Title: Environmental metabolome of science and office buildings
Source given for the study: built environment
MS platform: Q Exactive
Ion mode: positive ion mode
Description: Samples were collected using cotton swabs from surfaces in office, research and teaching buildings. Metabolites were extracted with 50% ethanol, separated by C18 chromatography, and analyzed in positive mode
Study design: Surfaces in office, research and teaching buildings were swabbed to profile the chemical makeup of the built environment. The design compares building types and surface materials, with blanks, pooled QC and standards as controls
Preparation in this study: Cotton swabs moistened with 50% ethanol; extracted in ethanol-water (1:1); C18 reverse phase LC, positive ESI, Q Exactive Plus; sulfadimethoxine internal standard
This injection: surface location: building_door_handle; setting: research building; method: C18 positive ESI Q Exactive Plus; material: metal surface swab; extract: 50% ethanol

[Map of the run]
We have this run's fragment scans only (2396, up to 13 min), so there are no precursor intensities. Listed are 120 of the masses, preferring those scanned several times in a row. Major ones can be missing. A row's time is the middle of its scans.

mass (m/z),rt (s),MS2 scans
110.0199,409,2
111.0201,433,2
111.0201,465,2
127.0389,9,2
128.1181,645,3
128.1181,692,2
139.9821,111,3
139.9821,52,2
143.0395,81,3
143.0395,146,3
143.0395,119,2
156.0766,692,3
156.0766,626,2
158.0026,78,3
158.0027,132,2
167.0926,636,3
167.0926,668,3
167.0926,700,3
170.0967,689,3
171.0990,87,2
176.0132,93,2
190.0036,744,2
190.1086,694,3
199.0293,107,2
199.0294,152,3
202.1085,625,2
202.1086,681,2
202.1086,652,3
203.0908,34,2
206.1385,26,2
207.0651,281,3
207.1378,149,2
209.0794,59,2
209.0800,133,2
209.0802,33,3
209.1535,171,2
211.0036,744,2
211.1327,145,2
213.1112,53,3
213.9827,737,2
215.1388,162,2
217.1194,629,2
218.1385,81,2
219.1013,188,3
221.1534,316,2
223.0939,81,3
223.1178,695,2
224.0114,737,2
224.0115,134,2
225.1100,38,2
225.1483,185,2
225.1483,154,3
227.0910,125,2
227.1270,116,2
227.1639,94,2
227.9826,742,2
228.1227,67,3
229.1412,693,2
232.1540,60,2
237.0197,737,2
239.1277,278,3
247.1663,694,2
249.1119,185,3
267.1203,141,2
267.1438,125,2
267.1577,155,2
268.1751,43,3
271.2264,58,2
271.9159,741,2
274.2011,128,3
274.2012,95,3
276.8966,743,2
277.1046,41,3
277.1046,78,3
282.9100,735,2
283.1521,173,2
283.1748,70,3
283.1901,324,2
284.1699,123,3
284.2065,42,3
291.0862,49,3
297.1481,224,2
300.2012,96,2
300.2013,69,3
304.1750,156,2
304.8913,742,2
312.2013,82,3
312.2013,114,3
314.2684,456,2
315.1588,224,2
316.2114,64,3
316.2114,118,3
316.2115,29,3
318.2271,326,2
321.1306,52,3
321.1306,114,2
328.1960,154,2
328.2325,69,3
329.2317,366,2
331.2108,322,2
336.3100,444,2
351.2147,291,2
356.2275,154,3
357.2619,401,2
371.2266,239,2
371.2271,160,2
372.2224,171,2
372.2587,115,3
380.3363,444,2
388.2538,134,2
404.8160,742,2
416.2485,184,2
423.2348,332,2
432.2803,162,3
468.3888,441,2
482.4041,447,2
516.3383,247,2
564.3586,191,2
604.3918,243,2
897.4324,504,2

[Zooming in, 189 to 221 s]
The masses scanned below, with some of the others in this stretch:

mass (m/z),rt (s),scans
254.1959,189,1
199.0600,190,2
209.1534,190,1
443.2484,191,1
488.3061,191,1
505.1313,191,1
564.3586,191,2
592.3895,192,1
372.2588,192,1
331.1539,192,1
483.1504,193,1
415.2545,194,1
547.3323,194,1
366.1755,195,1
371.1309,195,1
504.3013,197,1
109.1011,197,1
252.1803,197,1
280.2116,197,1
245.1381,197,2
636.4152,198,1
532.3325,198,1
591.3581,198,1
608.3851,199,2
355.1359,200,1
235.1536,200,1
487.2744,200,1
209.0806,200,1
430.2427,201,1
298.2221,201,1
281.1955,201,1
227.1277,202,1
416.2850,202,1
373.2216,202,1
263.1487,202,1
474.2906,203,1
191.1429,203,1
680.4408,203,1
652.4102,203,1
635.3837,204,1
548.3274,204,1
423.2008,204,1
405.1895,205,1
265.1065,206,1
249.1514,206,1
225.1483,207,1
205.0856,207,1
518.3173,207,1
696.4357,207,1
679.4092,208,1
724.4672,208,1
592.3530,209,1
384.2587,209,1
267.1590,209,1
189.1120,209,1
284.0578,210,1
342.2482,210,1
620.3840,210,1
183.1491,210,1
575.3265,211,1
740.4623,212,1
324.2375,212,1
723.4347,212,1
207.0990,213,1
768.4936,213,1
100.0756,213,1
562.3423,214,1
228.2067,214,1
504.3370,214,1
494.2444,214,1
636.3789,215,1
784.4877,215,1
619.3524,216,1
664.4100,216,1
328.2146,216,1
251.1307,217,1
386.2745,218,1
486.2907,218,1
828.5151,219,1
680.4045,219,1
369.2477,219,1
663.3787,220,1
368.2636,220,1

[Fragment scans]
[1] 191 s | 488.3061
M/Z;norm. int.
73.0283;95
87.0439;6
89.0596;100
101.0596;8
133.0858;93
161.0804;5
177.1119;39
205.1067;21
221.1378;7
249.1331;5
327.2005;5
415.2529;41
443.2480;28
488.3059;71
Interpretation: C21H46NO11+; most likely C21H42O11 as [M+NH4]+. No structure assigned.
Candidates, with the chance of each:
  CCOC(=O)CCOCCOCCOCCOCCOCCOCCOCCOCCO as [M+NH4]+ (0.27)
  OCCOCCOCCOCCOCCOCCOCCOCCOCCOCC1CO1 as [M+NH4]+ (0.07)
  NCOCCOCCOCCOCCOCCOCCOCCOCCOCCOCCO as [M+H]+ (0.03)
  O=CCCOCCOCCOCCOCCOCCOCCOCCOCCOCCO as [M+NH4]+ (in silico) (0.03)
  not listed (0.60)
Peak assignments:
  m/z 488.3059 C21H46NO11+ (precursor)
  m/z 443.2480 C19H39O11+
  m/z 415.2529 C18H39O10+
  m/z 327.2005 C14H31O8+
  m/z 249.1331 C11H21O6+
  m/z 221.1378 C10H21O5+
  m/z 205.1067 C9H17O5+
  m/z 161.0804 C7H13O4+
  m/z 101.0596 C5H9O2+
  m/z 89.0596 C4H9O2+
  m/z 87.0439 C4H7O2+
  m/z 73.0283 C3H5O2+

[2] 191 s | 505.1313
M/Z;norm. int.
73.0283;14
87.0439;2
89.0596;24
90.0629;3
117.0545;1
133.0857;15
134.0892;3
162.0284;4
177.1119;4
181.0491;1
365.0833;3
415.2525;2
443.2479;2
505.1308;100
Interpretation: Tentatively 4-Hydroxy-2-methoxyphenol 1-O-(6-O-syringoyl)glucoside, COc1cc(O)ccc1OC1OC(COC(=O)c2cc(OC)c(O)c(OC)c2)C(O)C(O)C1O or a related isomer (C22H26O12, [M+Na]+).
Candidates for C22H26O12 [M+Na]+, with the chance of each:
  4-Hydroxy-2-methoxyphenol 1-O-(6-O-syringoyl)glucoside, COc1cc(O)ccc1OC1OC(COC(=O)c2cc(OC)c(O)c(OC)c2)C(O)C(O)C1O (0.18)
  COc1cc(OC2OC(COC(=O)c3cc(OC)c(O)c(OC)c3)C(O)C(O)C2O)ccc1O (0.12)
  not listed (0.70)
Peak assignments:
  m/z 505.1308 C22H26NaO12+ (precursor)
  m/z 365.0833 C15H18NaO9+
  m/z 181.0491 C9H9O4+
  m/z 162.0284 C7H7NaO3+•
  m/z 117.0545 C5H9O3+
  m/z 89.0596 C4H9O2+
  m/z 87.0439 C4H7O2+
  m/z 73.0283 C3H5O2+

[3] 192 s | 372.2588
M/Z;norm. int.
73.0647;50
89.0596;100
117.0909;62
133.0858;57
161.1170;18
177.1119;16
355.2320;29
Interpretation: Likely CCOCCOCCOCCOCCOCCOCCOCCO (C16H34O8, [M+NH4]+).
Candidates for C16H34O8 [M+NH4]+, with the chance of each:
  CCOCCOCCOCCOCCOCCOCCOCCO (0.73)
  not listed (0.27)
Peak assignments:
  m/z 355.2320 C16H35O8+
  m/z 161.1170 C8H17O3+ (*CCOCCOCCOCC)
  m/z 117.0909 C6H13O2+ (*CCOCCOCC)
  m/z 89.0596 C4H9O2+
  m/z 73.0647 C4H9O+ (*CCOCC)

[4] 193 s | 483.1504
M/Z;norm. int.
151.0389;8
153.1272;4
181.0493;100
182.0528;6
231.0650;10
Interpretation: Elutes with scan 2, and together they fit one molecule, C22H26O12, as [M+Na]+ there and [M+H]+ here. Going by this scan only: Tentatively COc1cc(OC2OC(COC(=O)c3cc(OC)c(O)c(OC)c3)C(O)C(O)C2O)ccc1O or a related isomer (C22H26O12, [M+H]+). Likely class: Tannins.
Candidates for C22H26O12 [M+H]+, with the chance of each:
  COc1cc(OC2OC(COC(=O)c3cc(OC)c(O)c(OC)c3)C(O)C(O)C2O)ccc1O (0.16)
  4-Hydroxy-2-methoxyphenol 1-O-(6-O-syringoyl)glucoside, COc1cc(O)ccc1OC1OC(COC(=O)c2cc(OC)c(O)c(OC)c2)C(O)C(O)C1O (0.04)
  not listed (0.80)
Peak assignments:
  m/z 231.0650 C13H11O4+
  m/z 181.0493 C9H9O4+
  m/z 153.1272 C10H17O+
  m/z 151.0389 C8H7O3+

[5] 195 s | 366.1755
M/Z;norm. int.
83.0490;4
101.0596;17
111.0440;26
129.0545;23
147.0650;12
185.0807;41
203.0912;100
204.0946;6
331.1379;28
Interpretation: C15H28NO9+; most likely C15H24O9 as [M+NH4]+. No structure assigned.
Candidates for C15H24O9 [M+NH4]+, with the chance of each:
  O=C(O)CCCCC(=O)OCC(CO)OC(=O)CCCCC(=O)O (0.30)
  O=C(O)CCCCC(=O)OCC(O)COC(=O)CCCCC(=O)O (in silico) (0.10)
  not listed (0.60)
Peak assignments:
  m/z 331.1379 C15H23O8+
  m/z 203.0912 C9H15O5+
  m/z 185.0807 C9H13O4+
  m/z 147.0650 C6H11O4+
  m/z 129.0545 C6H9O3+
  m/z 111.0440 C6H7O2+
  m/z 101.0596 C5H9O2+
  m/z 83.0490 C5H7O+

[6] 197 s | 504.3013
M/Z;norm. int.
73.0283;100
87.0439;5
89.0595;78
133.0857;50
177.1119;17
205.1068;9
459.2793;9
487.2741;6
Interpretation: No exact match. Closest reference: undecaethylene glycol, OCCOCCOCCOCCOCCOCCOCCOCCOCCOCCOCCO ([M+NH4]+ 520.3328), shifted by -16.0313 (-CH4). 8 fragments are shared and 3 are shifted. So [M+NH4]+ of C21H42O12. Treat the relationship as a lead only.
Peak assignments:
  m/z 487.2741 C21H43O12+
  m/z 205.1068 C9H17O5+
  m/z 89.0595 C4H9O2+
  m/z 87.0439 C4H7O2+
  m/z 73.0283 C3H5O2+

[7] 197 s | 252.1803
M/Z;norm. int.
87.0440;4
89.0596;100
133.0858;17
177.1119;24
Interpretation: Composition C11H26NO5+; not identified further.
Peak assignments:
  m/z 89.0596 C4H9O2+
  m/z 87.0440 C4H7O2+

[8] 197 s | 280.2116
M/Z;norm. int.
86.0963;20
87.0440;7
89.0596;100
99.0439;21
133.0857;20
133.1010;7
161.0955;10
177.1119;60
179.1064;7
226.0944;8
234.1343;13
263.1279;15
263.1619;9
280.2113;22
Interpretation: Tentative composition C13H30NO5+.
Peak assignments:
  m/z 280.2113 C13H30NO5+ (precursor)
  m/z 99.0439 C5H7O2+
  m/z 89.0596 C4H9O2+
  m/z 87.0440 C4H7O2+
  m/z 86.0963 C5H12N+

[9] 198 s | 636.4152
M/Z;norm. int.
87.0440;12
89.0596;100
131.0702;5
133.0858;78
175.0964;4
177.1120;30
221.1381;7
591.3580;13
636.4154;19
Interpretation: C28H62NO14+; most likely C28H58O14 as [M+NH4]+. No structure assigned.
Candidates for C28H58O14 [M+NH4]+, with the chance of each:
  CCOCCOCCOCCOCCOCCOCCOCCOCCOCCOCCOCCOCCOCCO (0.44)
  not listed (0.56)
Peak assignments:
  m/z 636.4154 C28H62NO14+ (precursor)
  m/z 591.3580 C26H55O14+
  m/z 221.1381 C10H21O5+
  m/z 175.0964 C8H15O4+
  m/z 131.0702 C6H11O3+
  m/z 89.0596 C4H9O2+
  m/z 87.0440 C4H7O2+

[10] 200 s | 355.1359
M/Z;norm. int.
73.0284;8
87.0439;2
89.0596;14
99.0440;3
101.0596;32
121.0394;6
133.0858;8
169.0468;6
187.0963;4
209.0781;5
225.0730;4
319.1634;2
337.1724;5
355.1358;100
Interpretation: Tentative composition C15H24NaO8+.
Peak assignments:
  m/z 355.1358 C15H24NaO8+ (precursor)
  m/z 225.0730 C9H14NaO5+
  m/z 209.0781 C9H14NaO4+
  m/z 187.0963 C9H15O4+
  m/z 169.0468 C6H10NaO4+
  m/z 101.0596 C5H9O2+
  m/z 99.0440 C5H7O2+
  m/z 89.0596 C4H9O2+
  m/z 87.0439 C4H7O2+
  m/z 73.0284 C3H5O2+

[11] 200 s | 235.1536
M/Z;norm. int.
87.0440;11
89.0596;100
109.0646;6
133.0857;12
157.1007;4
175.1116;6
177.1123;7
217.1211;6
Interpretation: C11H23O5+; most likely C11H22O5 as [M+H]+. No structure assigned.
Peak assignments:
  m/z 109.0646 C7H9O+
  m/z 89.0596 C4H9O2+
  m/z 87.0440 C4H7O2+

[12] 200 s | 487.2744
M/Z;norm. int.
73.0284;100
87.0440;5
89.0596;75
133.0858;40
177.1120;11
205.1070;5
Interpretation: Appears at about the same time as scan 6, and together they fit one molecule, C21H42O12, as [M+NH4]+ there and [M+H]+ here. So this ion is probably C21H43O12+.
Peak assignments:
  m/z 205.1070 C9H17O5+
  m/z 89.0596 C4H9O2+
  m/z 87.0440 C4H7O2+
  m/z 73.0284 C3H5O2+

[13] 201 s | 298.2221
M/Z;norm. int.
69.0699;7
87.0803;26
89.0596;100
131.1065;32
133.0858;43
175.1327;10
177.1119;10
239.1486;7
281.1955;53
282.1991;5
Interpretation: C13H32NO6+; most likely C13H28O6 as [M+NH4]+. No structure assigned.
Candidates for C13H28O6 [M+NH4]+, with the chance of each:
  2-[2-[2-[2-(2-propoxyethoxy)ethoxy]ethoxy]ethoxy]ethanol, CCCOCCOCCOCCOCCOCCO (0.46)
  not listed (0.54)
Peak assignments:
  m/z 281.1955 C13H29O6+
  m/z 239.1486 C10H23O6+
  m/z 131.1065 C7H15O2+
  m/z 89.0596 C4H9O2+
  m/z 87.0803 C5H11O+
  m/z 69.0699 C5H9+

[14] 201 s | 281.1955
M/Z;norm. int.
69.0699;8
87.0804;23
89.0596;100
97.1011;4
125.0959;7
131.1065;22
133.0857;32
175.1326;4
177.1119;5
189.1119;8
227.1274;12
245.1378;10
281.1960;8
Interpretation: Appears at about the same time as scan 13, and together they fit one molecule, C13H28O6, as [M+NH4]+ there and [M+H]+ here. The ion is then C13H29O6+.
Peak assignments:
  m/z 281.1960 C13H29O6+ (precursor)
  m/z 175.1326 C9H19O3+
  m/z 131.1065 C7H15O2+
  m/z 89.0596 C4H9O2+
  m/z 87.0804 C5H11O+

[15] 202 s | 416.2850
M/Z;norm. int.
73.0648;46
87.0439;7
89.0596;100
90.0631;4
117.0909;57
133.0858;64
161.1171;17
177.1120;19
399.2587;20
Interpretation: Likely 3,6,9,12,15,18,21,24-octaoxahexacosan-1-ol, CCOCCOCCOCCOCCOCCOCCOCCOCCO (C18H38O9, [M+NH4]+). Likely class: Organooxygen compounds.
Candidates for C18H38O9 [M+NH4]+, with the chance of each:
  3,6,9,12,15,18,21,24-octaoxahexacosan-1-ol, CCOCCOCCOCCOCCOCCOCCOCCOCCO (0.74)
  not listed (0.26)
Peak assignments:
  m/z 399.2587 C18H39O9+
  m/z 161.1171 C8H17O3+ (*CCOCCOCCOCC)
  m/z 117.0909 C6H13O2+ (*CCOCCOCC)
  m/z 89.0596 C4H9O2+
  m/z 87.0439 C4H7O2+
  m/z 73.0648 C4H9O+ (*CCOCC)

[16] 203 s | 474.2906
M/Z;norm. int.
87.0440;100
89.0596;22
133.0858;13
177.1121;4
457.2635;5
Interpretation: C20H44NO11+; most likely C20H40O11 as [M+NH4]+. No structure assigned.
Candidates for C20H40O11 [M+NH4]+, with the chance of each:
  CC(=O)OCCOCCOCCOCCOCCOCCOCCOCCOCCO (in silico) (0.23)
  not listed (0.77)
Peak assignments:
  m/z 457.2635 C20H41O11+
  m/z 89.0596 C4H9O2+
  m/z 87.0440 C4H7O2+

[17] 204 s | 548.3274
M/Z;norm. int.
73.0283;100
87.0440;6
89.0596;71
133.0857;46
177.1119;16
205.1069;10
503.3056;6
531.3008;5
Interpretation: C23H50NO13+; most likely C23H46O13 as [M+NH4]+. No structure assigned.
Candidates for C23H46O13 [M+NH4]+, with the chance of each:
  O=COCCOCCOCCOCCOCCOCCOCCOCCOCCOCCOCCO (in silico) (0.20)
  not listed (0.80)
Peak assignments:
  m/z 531.3008 C23H47O13+
  m/z 503.3056 C22H47O12+
  m/z 205.1069 C9H17O5+
  m/z 89.0596 C4H9O2+
  m/z 87.0440 C4H7O2+
  m/z 73.0283 C3H5O2+

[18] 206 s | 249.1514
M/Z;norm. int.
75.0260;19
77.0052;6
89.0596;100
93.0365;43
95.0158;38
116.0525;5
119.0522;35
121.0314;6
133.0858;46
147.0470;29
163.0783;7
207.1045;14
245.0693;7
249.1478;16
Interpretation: Losses from the precursor: C3H6 to 207.1045. Formula candidates: C12H25O3S+ 0.87. Top candidate: [M+H]+ of C12H24O3S. Under C12H25O3S+: assigned product ions: 207.1045 C9H19O3S+, 163.0783 C7H15O2S+, 147.0470 C6H11O2S+, 121.0314 C4H9O2S+, 119.0522 C5H11OS+, 95.0158 C2H7O2S+, 93.0365 C3H9OS+, 77.0052 C2H5OS+, 75.0260 C3H7S+. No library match.

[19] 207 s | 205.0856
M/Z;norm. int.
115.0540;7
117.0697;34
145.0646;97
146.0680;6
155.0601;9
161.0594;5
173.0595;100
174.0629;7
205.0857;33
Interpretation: Composition C12H13O3+; not identified further.
Peak assignments:
  m/z 205.0857 C12H13O3+ (precursor)
  m/z 173.0595 C11H9O2+
  m/z 161.0594 C10H9O2+
  m/z 145.0646 C10H9O+
  m/z 117.0697 C9H9+
  m/z 115.0540 C9H7+

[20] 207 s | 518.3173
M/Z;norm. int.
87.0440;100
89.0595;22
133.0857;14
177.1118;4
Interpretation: Level 3: related to the [M+NH4]+ ion of undecaethylene glycol, OCCOCCOCCOCCOCCOCCOCCOCCOCCOCCOCCO, with -H2 (-2.0157 Da). 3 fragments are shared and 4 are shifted. So [M+NH4]+ of C22H44O12. Reads as two fewer hydrogens (one more ring or double bond). The link is tentative.
Peak assignments:
  m/z 89.0595 C4H9O2+
  m/z 87.0440 C4H7O2+

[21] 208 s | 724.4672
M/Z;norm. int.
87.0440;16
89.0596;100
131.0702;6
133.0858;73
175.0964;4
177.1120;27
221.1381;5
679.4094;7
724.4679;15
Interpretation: Tentative composition C32H70NO16+.
Candidates for C32H66O16 [M+NH4]+, with the chance of each:
  OCCOCCOCCOCCOCCOCCOCCOCCCCOCCOCCOCCOCCOCCOCCOCCO (in silico) (0.11)
  CCOCCOCCOCCOCCOCCOCCOCCOCCOCCOCCOCCOCCOCCOCCOCCO (0.04)
  not listed (0.85)
Peak assignments:
  m/z 724.4679 C32H70NO16+ (precursor)
  m/z 679.4094 C30H63O16+
  m/z 221.1381 C10H21O5+
  m/z 175.0964 C8H15O4+
  m/z 131.0702 C6H11O3+
  m/z 89.0596 C4H9O2+
  m/z 87.0440 C4H7O2+

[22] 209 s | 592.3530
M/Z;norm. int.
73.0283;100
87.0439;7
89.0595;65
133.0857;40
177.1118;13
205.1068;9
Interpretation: C25H54NO14+; most likely C25H50O14 as [M+NH4]+. No structure assigned.
Candidates for C25H50O14 [M+NH4]+, with the chance of each:
  O=COCCOCCOCCOCCOCCOCCOCCOCCOCCOCCOCCOCCO (in silico) (0.19)
  COC(=O)COCCOCCOCCOCCOCCOCCOCCOCCOCCOCCOCCO (0.05)
  O=C(O)CCOCCOCCOCCOCCOCCOCCOCCOCCOCCOCCOCCO (0.04)
  not listed (0.72)
Peak assignments:
  m/z 205.1068 C9H17O5+
  m/z 89.0595 C4H9O2+
  m/z 87.0439 C4H7O2+
  m/z 73.0283 C3H5O2+

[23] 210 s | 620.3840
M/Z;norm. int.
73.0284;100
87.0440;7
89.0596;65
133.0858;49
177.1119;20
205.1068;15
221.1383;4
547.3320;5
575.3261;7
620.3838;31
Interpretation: C27H58NO14+; most likely C27H54O14 as [M+NH4]+. No structure assigned.
Candidates for C27H54O14 [M+NH4]+, with the chance of each:
  CCOC(=O)CCOCCOCCOCCOCCOCCOCCOCCOCCOCCOCCOCCO (0.33)
  OCCOCCOCCOCCOCCOCCOCCOCCOCCOCCOCCOCCOCC1CO1 (0.16)
  not listed (0.51)
Peak assignments:
  m/z 620.3838 C27H58NO14+ (precursor)
  m/z 575.3261 C25H51O14+
  m/z 547.3320 C24H51O13+
  m/z 221.1383 C10H21O5+
  m/z 205.1068 C9H17O5+
  m/z 89.0596 C4H9O2+
  m/z 87.0440 C4H7O2+
  m/z 73.0284 C3H5O2+

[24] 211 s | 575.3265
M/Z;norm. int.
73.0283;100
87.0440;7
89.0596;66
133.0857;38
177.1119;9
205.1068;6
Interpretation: Elutes with scan 22, and together they fit one molecule, C25H50O14, as [M+NH4]+ there and [M+H]+ here. So this ion is probably C25H51O14+.
Peak assignments:
  m/z 205.1068 C9H17O5+
  m/z 89.0596 C4H9O2+
  m/z 87.0440 C4H7O2+
  m/z 73.0283 C3H5O2+

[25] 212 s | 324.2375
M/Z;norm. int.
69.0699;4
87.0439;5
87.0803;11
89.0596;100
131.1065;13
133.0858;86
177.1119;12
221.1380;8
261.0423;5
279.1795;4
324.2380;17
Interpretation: Composition C15H34NO6+; not identified further.
Candidates for C15H30O6 [M+NH4]+, with the chance of each:
  1,4,7,10,13,16-hexaoxacyclohenicosane, C1CCOCCOCCOCCOCCOCCOCC1 (0.11)
  CC(C)C1COCCOCCOCCOCCOCCO1 (in silico) (0.05)
  CC1(C)COCCOCCOCCOCCOCCOC1 (in silico) (0.04)
  CC1CC(C)OCCOCCOCCOCCOCCO1 (in silico) (0.03)
  CC(C)(C)C1OCCOCCOCCOCCOCCO1 (in silico) (0.03)
  not listed (0.74)
Peak assignments:
  m/z 324.2380 C15H34NO6+ (precursor)
  m/z 279.1795 C13H27O6+
  m/z 221.1380 C10H21O5+
  m/z 131.1065 C7H15O2+
  m/z 89.0596 C4H9O2+
  m/z 87.0803 C5H11O+
  m/z 87.0439 C4H7O2+
  m/z 69.0699 C5H9+

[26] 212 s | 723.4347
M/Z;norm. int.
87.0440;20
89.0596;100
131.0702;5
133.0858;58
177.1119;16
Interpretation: C32H66O17, seen as [M+H]+; assigned to HO-PEG16-OH, OCCOCCOCCOCCOCCOCCOCCOCCOCCOCCOCCOCCOCCOCCOCCOCCO. Likely class: Organooxygen compounds.
Candidates for C32H66O17 [M+H]+, with the chance of each:
  HO-PEG16-OH, OCCOCCOCCOCCOCCOCCOCCOCCOCCOCCOCCOCCOCCOCCOCCOCCO (0.95)
  not listed (0.05)
Peak assignments:
  m/z 131.0702 C6H11O3+
  m/z 89.0596 C4H9O2+ (*CCOCCO)
  m/z 87.0440 C4H7O2+

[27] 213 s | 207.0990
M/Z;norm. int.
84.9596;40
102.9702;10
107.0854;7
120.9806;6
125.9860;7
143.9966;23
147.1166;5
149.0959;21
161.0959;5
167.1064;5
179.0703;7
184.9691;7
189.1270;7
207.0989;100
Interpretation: Composition C10H16NaO3+; not identified further. This ion alone may not settle the call.

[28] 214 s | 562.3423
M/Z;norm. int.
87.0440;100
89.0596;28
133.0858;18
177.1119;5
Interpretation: C24H52NO13+; most likely C24H48O13 as [M+NH4]+. No structure assigned.
Candidates for C24H48O13 [M+NH4]+, with the chance of each:
  CC(=O)OCCOCCOCCOCCOCCOCCOCCOCCOCCOCCOCCO (in silico) (0.22)
  not listed (0.78)
Peak assignments:
  m/z 89.0596 C4H9O2+
  m/z 87.0440 C4H7O2+

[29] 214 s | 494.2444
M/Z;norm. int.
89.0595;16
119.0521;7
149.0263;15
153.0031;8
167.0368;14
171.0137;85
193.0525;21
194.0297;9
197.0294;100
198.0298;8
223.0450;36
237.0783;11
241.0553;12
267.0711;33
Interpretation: Small ions: 89.0595 C4H9O2+. Formula: undetermined. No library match.

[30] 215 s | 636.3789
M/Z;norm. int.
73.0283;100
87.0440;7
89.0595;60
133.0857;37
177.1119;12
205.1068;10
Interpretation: C27H58NO15+; most likely C27H54O15 as [M+NH4]+. No structure assigned. Likely class: Carboxylic acids and derivatives.
Candidates for C27H54O15 [M+NH4]+, with the chance of each:
  O=C(O)CCOCCOCCOCCOCCOCCOCCOCCOCCOCCOCCOCCOCCO (0.16)
  O=COCCOCCOCCOCCOCCOCCOCCOCCOCCOCCOCCOCCOCCO (in silico) (0.11)
  COC(=O)COCCOCCOCCOCCOCCOCCOCCOCCOCCOCCOCCOCCO (0.07)
  not listed (0.66)
Peak assignments:
  m/z 205.1068 C9H17O5+
  m/z 89.0595 C4H9O2+
  m/z 87.0440 C4H7O2+
  m/z 73.0283 C3H5O2+

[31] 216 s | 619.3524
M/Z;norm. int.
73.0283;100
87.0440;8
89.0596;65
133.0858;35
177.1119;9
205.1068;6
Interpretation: Appears at about the same time as scan 30, and the two masses fit one molecule, C27H54O15, as [M+NH4]+ there and [M+H]+ here. So this ion is probably C27H55O15+.
Peak assignments:
  m/z 205.1068 C9H17O5+
  m/z 89.0596 C4H9O2+
  m/z 87.0440 C4H7O2+
  m/z 73.0283 C3H5O2+

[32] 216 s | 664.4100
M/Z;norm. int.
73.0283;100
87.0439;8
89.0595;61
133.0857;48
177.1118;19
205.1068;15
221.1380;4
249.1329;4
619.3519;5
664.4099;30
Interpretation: C29H62NO15+; most likely C29H58O15 as [M+NH4]+. No structure assigned.
Candidates for C29H58O15 [M+NH4]+, with the chance of each:
  CCOC(=O)CCOCCOCCOCCOCCOCCOCCOCCOCCOCCOCCOCCOCCO (0.14)
  CC1(C)OCC(COCOCCOCCOCCOCCOCCOCCOCCOCCOCCOCCOCCO)O1 (0.07)
  OCCOCCOCCOCCOCCOCCOCCOCCOCCOCCOCCOCCOCCOCC1CO1 (0.04)
  not listed (0.75)
Peak assignments:
  m/z 664.4099 C29H62NO15+ (precursor)
  m/z 619.3519 C27H55O15+
  m/z 249.1329 C11H21O6+
  m/z 221.1380 C10H21O5+
  m/z 205.1068 C9H17O5+
  m/z 89.0595 C4H9O2+
  m/z 87.0439 C4H7O2+
  m/z 73.0283 C3H5O2+

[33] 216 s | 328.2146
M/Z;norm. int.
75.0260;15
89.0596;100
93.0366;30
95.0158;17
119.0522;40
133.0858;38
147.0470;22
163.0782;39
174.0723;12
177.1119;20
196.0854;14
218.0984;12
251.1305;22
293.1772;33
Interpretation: Losses from the precursor: H2O + NH3 to 293.1772. Small ions: 89.0596 C4H9O2+. Formula: undetermined. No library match.

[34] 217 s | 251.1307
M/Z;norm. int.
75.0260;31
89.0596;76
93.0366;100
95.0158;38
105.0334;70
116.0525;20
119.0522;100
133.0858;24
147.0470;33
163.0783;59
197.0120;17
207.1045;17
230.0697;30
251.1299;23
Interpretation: Formula only (level 4): ion C11H23O4S+; adduct uncertain.
Peak assignments:
  m/z 251.1299 C11H23O4S+ (precursor)
  m/z 207.1045 C9H19O3S+
  m/z 163.0783 C7H15O2S+
  m/z 147.0470 C6H11O2S+
  m/z 119.0522 C5H11OS+
  m/z 105.0334 C7H5O+
  m/z 95.0158 C2H7O2S+
  m/z 93.0366 C3H9OS+
  m/z 89.0596 C4H9O2+
  m/z 75.0260 C3H7S+

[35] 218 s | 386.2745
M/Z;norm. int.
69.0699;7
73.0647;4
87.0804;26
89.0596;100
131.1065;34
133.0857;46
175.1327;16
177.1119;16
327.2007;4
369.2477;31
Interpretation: [M+NH4]+ of C17H36O8; best candidate, uncertain: CCCOCCOCCOCCOCCOCCOCCOCCO.
Candidates for C17H36O8 [M+NH4]+, with the chance of each:
  CCCOCCOCCOCCOCCOCCOCCOCCO (0.63)
  CC(C)OCCOCCOCCOCCOCCOCCOCCO (0.06)
  not listed (0.31)
Peak assignments:
  m/z 369.2477 C17H37O8+
  m/z 327.2007 C14H31O8+
  m/z 175.1327 C9H19O3+
  m/z 131.1065 C7H15O2+
  m/z 89.0596 C4H9O2+
  m/z 87.0804 C5H11O+
  m/z 73.0647 C4H9O+
  m/z 69.0699 C5H9+

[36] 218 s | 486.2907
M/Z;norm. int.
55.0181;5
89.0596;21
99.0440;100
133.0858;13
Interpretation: [M+NH4]+ of C21H40O11; best candidate, uncertain: C=CC(=O)OCCOCCOCCOCCOCCOCCOCCOCCOCCO.
Candidates for C21H40O11 [M+NH4]+, with the chance of each:
  C=CC(=O)OCCOCCOCCOCCOCCOCCOCCOCCOCCO (0.66)
  COC=C(C)C(=O)OCCOCCOCCOCCOCCOCCOCCOCCO (0.06)
  not listed (0.28)
Peak assignments:
  m/z 99.0440 C5H7O2+
  m/z 89.0596 C4H9O2+
  m/z 55.0181 C3H3O+

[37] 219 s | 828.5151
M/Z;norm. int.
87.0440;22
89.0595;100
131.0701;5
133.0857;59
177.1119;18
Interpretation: Likely OCCOCCOCCOCCOCCOCCOCCOCCOCCOCCOCCOCCOCCOCCOCCOCCOCCOCCO (C36H74O19, [M+NH4]+).
Candidates for C36H74O19 [M+NH4]+, with the chance of each:
  OCCOCCOCCOCCOCCOCCOCCOCCOCCOCCOCCOCCOCCOCCOCCOCCOCCOCCO (0.70)
  not listed (0.30)
Peak assignments:
  m/z 131.0701 C6H11O3+
  m/z 89.0595 C4H9O2+ (*CCOCCO)
  m/z 87.0440 C4H7O2+

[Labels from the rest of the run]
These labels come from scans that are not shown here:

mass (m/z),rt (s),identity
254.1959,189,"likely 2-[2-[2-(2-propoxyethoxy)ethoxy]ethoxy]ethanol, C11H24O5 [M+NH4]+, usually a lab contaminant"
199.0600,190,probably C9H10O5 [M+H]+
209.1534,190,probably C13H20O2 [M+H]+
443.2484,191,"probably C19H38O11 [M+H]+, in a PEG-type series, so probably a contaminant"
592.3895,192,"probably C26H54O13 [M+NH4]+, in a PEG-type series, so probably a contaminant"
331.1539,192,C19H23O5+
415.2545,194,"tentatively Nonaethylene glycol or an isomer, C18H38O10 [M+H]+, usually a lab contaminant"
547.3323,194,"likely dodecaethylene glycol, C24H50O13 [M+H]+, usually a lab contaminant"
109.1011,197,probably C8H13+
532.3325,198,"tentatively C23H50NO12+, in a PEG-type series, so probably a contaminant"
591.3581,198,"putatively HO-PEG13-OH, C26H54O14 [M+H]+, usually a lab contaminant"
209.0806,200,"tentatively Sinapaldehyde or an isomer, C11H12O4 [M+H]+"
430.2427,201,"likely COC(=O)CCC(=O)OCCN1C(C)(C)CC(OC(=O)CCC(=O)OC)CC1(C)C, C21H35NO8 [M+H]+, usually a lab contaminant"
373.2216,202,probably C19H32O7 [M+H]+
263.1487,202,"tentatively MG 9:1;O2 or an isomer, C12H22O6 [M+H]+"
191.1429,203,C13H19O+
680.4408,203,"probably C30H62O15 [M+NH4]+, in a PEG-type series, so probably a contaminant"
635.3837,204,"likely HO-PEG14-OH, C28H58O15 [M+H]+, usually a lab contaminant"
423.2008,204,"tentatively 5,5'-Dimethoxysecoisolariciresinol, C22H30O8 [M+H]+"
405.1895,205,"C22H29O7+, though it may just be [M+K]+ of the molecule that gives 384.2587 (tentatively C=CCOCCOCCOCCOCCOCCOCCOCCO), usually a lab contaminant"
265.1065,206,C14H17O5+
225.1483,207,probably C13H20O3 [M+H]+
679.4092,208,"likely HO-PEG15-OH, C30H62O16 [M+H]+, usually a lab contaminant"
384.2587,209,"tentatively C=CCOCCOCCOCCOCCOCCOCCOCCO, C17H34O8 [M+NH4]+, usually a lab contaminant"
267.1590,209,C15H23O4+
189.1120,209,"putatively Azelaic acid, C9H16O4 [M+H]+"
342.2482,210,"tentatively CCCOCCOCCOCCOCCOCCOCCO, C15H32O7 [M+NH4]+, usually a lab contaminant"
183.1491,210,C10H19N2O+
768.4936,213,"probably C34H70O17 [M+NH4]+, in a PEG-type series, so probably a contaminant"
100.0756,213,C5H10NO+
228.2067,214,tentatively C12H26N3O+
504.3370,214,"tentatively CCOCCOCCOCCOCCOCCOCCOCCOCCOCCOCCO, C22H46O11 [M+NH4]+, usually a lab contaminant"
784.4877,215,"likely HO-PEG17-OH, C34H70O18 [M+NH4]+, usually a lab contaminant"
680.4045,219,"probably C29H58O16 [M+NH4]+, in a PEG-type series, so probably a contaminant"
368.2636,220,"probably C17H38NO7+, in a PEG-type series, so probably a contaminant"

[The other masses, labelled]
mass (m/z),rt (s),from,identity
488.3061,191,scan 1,"probably C21H42O11 [M+NH4]+, in a PEG-type series, so probably a contaminant"
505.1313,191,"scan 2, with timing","tentatively 4-Hydroxy-2-methoxyphenol 1-O-(6-O-syringoyl)glucoside or an isomer, C22H26O12 [M+Na]+, though it may just be [M+Na]+ of the molecule that gives 483.1504 (C22H26O12)"
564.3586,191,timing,"probably [M+NH4]+ of the molecule that gives 547.3323 (likely dodecaethylene glycol), usually a lab contaminant"
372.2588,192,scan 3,"likely CCOCCOCCOCCOCCOCCOCCOCCO, C16H34O8 [M+NH4]+, usually a lab contaminant"
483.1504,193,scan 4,"tentatively COc1cc(OC2OC(COC(=O)c3cc(OC)c(O)c(OC)c3)C(O)C(O)C2O)ccc1O or an isomer, C22H26O12 [M+H]+"
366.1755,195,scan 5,probably C15H24O9 [M+NH4]+
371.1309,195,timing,probably [M+Na]+ of the molecule that gives 366.1755 (C15H24O9)
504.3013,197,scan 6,"probably C21H42O12 [M+NH4]+, in a PEG-type series, so probably a contaminant"
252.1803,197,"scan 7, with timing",probably [M+NH4]+ of the molecule that gives 235.1536 (C11H22O5)
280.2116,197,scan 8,"tentatively C13H30NO5+, in a PEG-type series, so probably a contaminant"
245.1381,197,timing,probably [M+H-H2O]+ of the molecule that gives 263.1487 (tentatively MG 9:1;O2 or an isomer)
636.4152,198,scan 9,"probably C28H58O14 [M+NH4]+, in a PEG-type series, so probably a contaminant"
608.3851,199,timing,"probably [M+NH4]+ of the molecule that gives 591.3581 (putatively HO-PEG13-OH), usually a lab contaminant"
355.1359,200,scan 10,tentatively C15H24NaO8+
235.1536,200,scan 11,probably C11H22O5 [M+H]+
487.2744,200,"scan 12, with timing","probably [M+H]+ of the molecule that gives 504.3013 (C21H42O12), in a PEG-type series, so probably a contaminant"
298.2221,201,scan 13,"probably C13H28O6 [M+NH4]+, in a PEG-type series, so probably a contaminant"
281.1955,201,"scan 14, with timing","probably [M+H]+ of the molecule that gives 298.2221 (C13H28O6), in a PEG-type series, so probably a contaminant"
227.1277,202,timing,probably [M+H-2H2O]+ of the molecule that gives 263.1487 (tentatively MG 9:1;O2 or an isomer)
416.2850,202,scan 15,"likely 3,6,9,12,15,18,21,24-octaoxahexacosan-1-ol, C18H38O9 [M+NH4]+, usually a lab contaminant"
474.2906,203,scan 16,probably C20H40O11 [M+NH4]+
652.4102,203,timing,"probably [M+NH4]+ of the molecule that gives 635.3837 (likely HO-PEG14-OH), usually a lab contaminant"
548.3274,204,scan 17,"probably C23H46O13 [M+NH4]+, in a PEG-type series, so probably a contaminant"
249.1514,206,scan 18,unlabelled
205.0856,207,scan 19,C12H13O3+
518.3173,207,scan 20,probably C22H44O12 [M+NH4]+
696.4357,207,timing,"probably [M+NH4]+ of the molecule that gives 679.4092 (likely HO-PEG15-OH), usually a lab contaminant"
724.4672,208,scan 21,"tentatively C32H70NO16+, in a PEG-type series, so probably a contaminant"
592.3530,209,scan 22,"probably C25H50O14 [M+NH4]+, in a PEG-type series, so probably a contaminant"
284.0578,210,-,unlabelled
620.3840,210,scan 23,"probably C27H54O14 [M+NH4]+, in a PEG-type series, so probably a contaminant"
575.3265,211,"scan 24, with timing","probably [M+H]+ of the molecule that gives 592.3530 (C25H50O14), in a PEG-type series, so probably a contaminant"
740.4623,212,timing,"probably [M+NH4]+ of the molecule that gives 723.4347 (HO-PEG16-OH), usually a lab contaminant"
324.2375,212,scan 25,"C15H34NO6+, in a PEG-type series, so probably a contaminant"
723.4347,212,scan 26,"HO-PEG16-OH, C32H66O17 [M+H]+, usually a lab contaminant"
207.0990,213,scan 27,probably C10H16NaO3+
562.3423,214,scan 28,probably C24H48O13 [M+NH4]+
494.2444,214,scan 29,unlabelled
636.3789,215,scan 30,"probably C27H54O15 [M+NH4]+, in a PEG-type series, so probably a contaminant"
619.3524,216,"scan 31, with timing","probably [M+H]+ of the molecule that gives 636.3789 (C27H54O15), in a PEG-type series, so probably a contaminant"
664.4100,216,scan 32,"probably C29H58O15 [M+NH4]+, in a PEG-type series, so probably a contaminant"
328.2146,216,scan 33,unlabelled
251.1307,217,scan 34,C11H23O4S+
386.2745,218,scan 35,"tentatively CCCOCCOCCOCCOCCOCCOCCOCCO, C17H36O8 [M+NH4]+, usually a lab contaminant"
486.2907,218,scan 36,"tentatively C=CC(=O)OCCOCCOCCOCCOCCOCCOCCOCCOCCO, C21H40O11 [M+NH4]+, usually a lab contaminant"
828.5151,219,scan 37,"likely OCCOCCOCCOCCOCCOCCOCCOCCOCCOCCOCCOCCOCCOCCOCCOCCOCCOCCO, C36H74O19 [M+NH4]+, usually a lab contaminant"
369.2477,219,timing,"probably [M+H]+ of the molecule that gives 386.2745 (tentatively CCCOCCOCCOCCOCCOCCOCCOCCO), usually a lab contaminant"
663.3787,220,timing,"probably [M+H]+ of the molecule that gives 680.4045 (C29H58O16), in a PEG-type series, so probably a contaminant"

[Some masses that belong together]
- At 194 s, 2 masses probably come from one molecule, likely dodecaethylene glycol (C24H50O13), usually a lab contaminant: 547.3323 [M+H]+ and 564.3586 [M+NH4]+.
- At 195 s, 2 masses probably come from one molecule, C15H24O9: 366.1755 [M+NH4]+ and 371.1309 [M+Na]+.
- At 197 s, 2 masses probably come from one molecule, C21H42O12, in a PEG-type series, so probably a contaminant: 504.3013 [M+NH4]+ and 487.2744 [M+H]+.
- At 198 s, 2 masses probably come from one molecule, putatively HO-PEG13-OH (C26H54O14), usually a lab contaminant: 591.3581 [M+H]+ and 608.3851 [M+NH4]+.
- At 200 s, 2 masses probably come from one molecule, C11H22O5: 235.1536 [M+H]+ and 252.1803 [M+NH4]+.
- At 201 s, 2 masses probably come from one molecule, C13H28O6, in a PEG-type series, so probably a contaminant: 298.2221 [M+NH4]+ and 281.1955 [M+H]+.
- At 202 s, 3 masses probably come from one molecule, tentatively MG 9:1;O2 or an isomer (C12H22O6): 263.1487 [M+H]+, 245.1381 [M+H-H2O]+ and 227.1277 [M+H-2H2O]+.
- At 204 s, 2 masses probably come from one molecule, likely HO-PEG14-OH (C28H58O15), usually a lab contaminant: 635.3837 [M+H]+ and 652.4102 [M+NH4]+.
- At 208 s, 2 masses probably come from one molecule, likely HO-PEG15-OH (C30H62O16), usually a lab contaminant: 679.4092 [M+H]+ and 696.4357 [M+NH4]+.
- At 209 s, 2 masses probably come from one molecule, C25H50O14, in a PEG-type series, so probably a contaminant: 592.3530 [M+NH4]+ and 575.3265 [M+H]+.
- At 212 s, 2 masses probably come from one molecule, HO-PEG16-OH (C32H66O17), usually a lab contaminant: 723.4347 [M+H]+ and 740.4623 [M+NH4]+.
- At 215 s, 2 masses probably come from one molecule, C27H54O15, in a PEG-type series, so probably a contaminant: 636.3789 [M+NH4]+ and 619.3524 [M+H]+.
- At 218 s, 2 masses probably come from one molecule, tentatively CCCOCCOCCOCCOCCOCCOCCOCCO (C17H36O8), usually a lab contaminant: 386.2745 [M+NH4]+ and 369.2477 [M+H]+.
- At 219 s, 2 masses probably come from one molecule, C29H58O16, in a PEG-type series, so probably a contaminant: 680.4045 [M+NH4]+ and 663.3787 [M+H]+.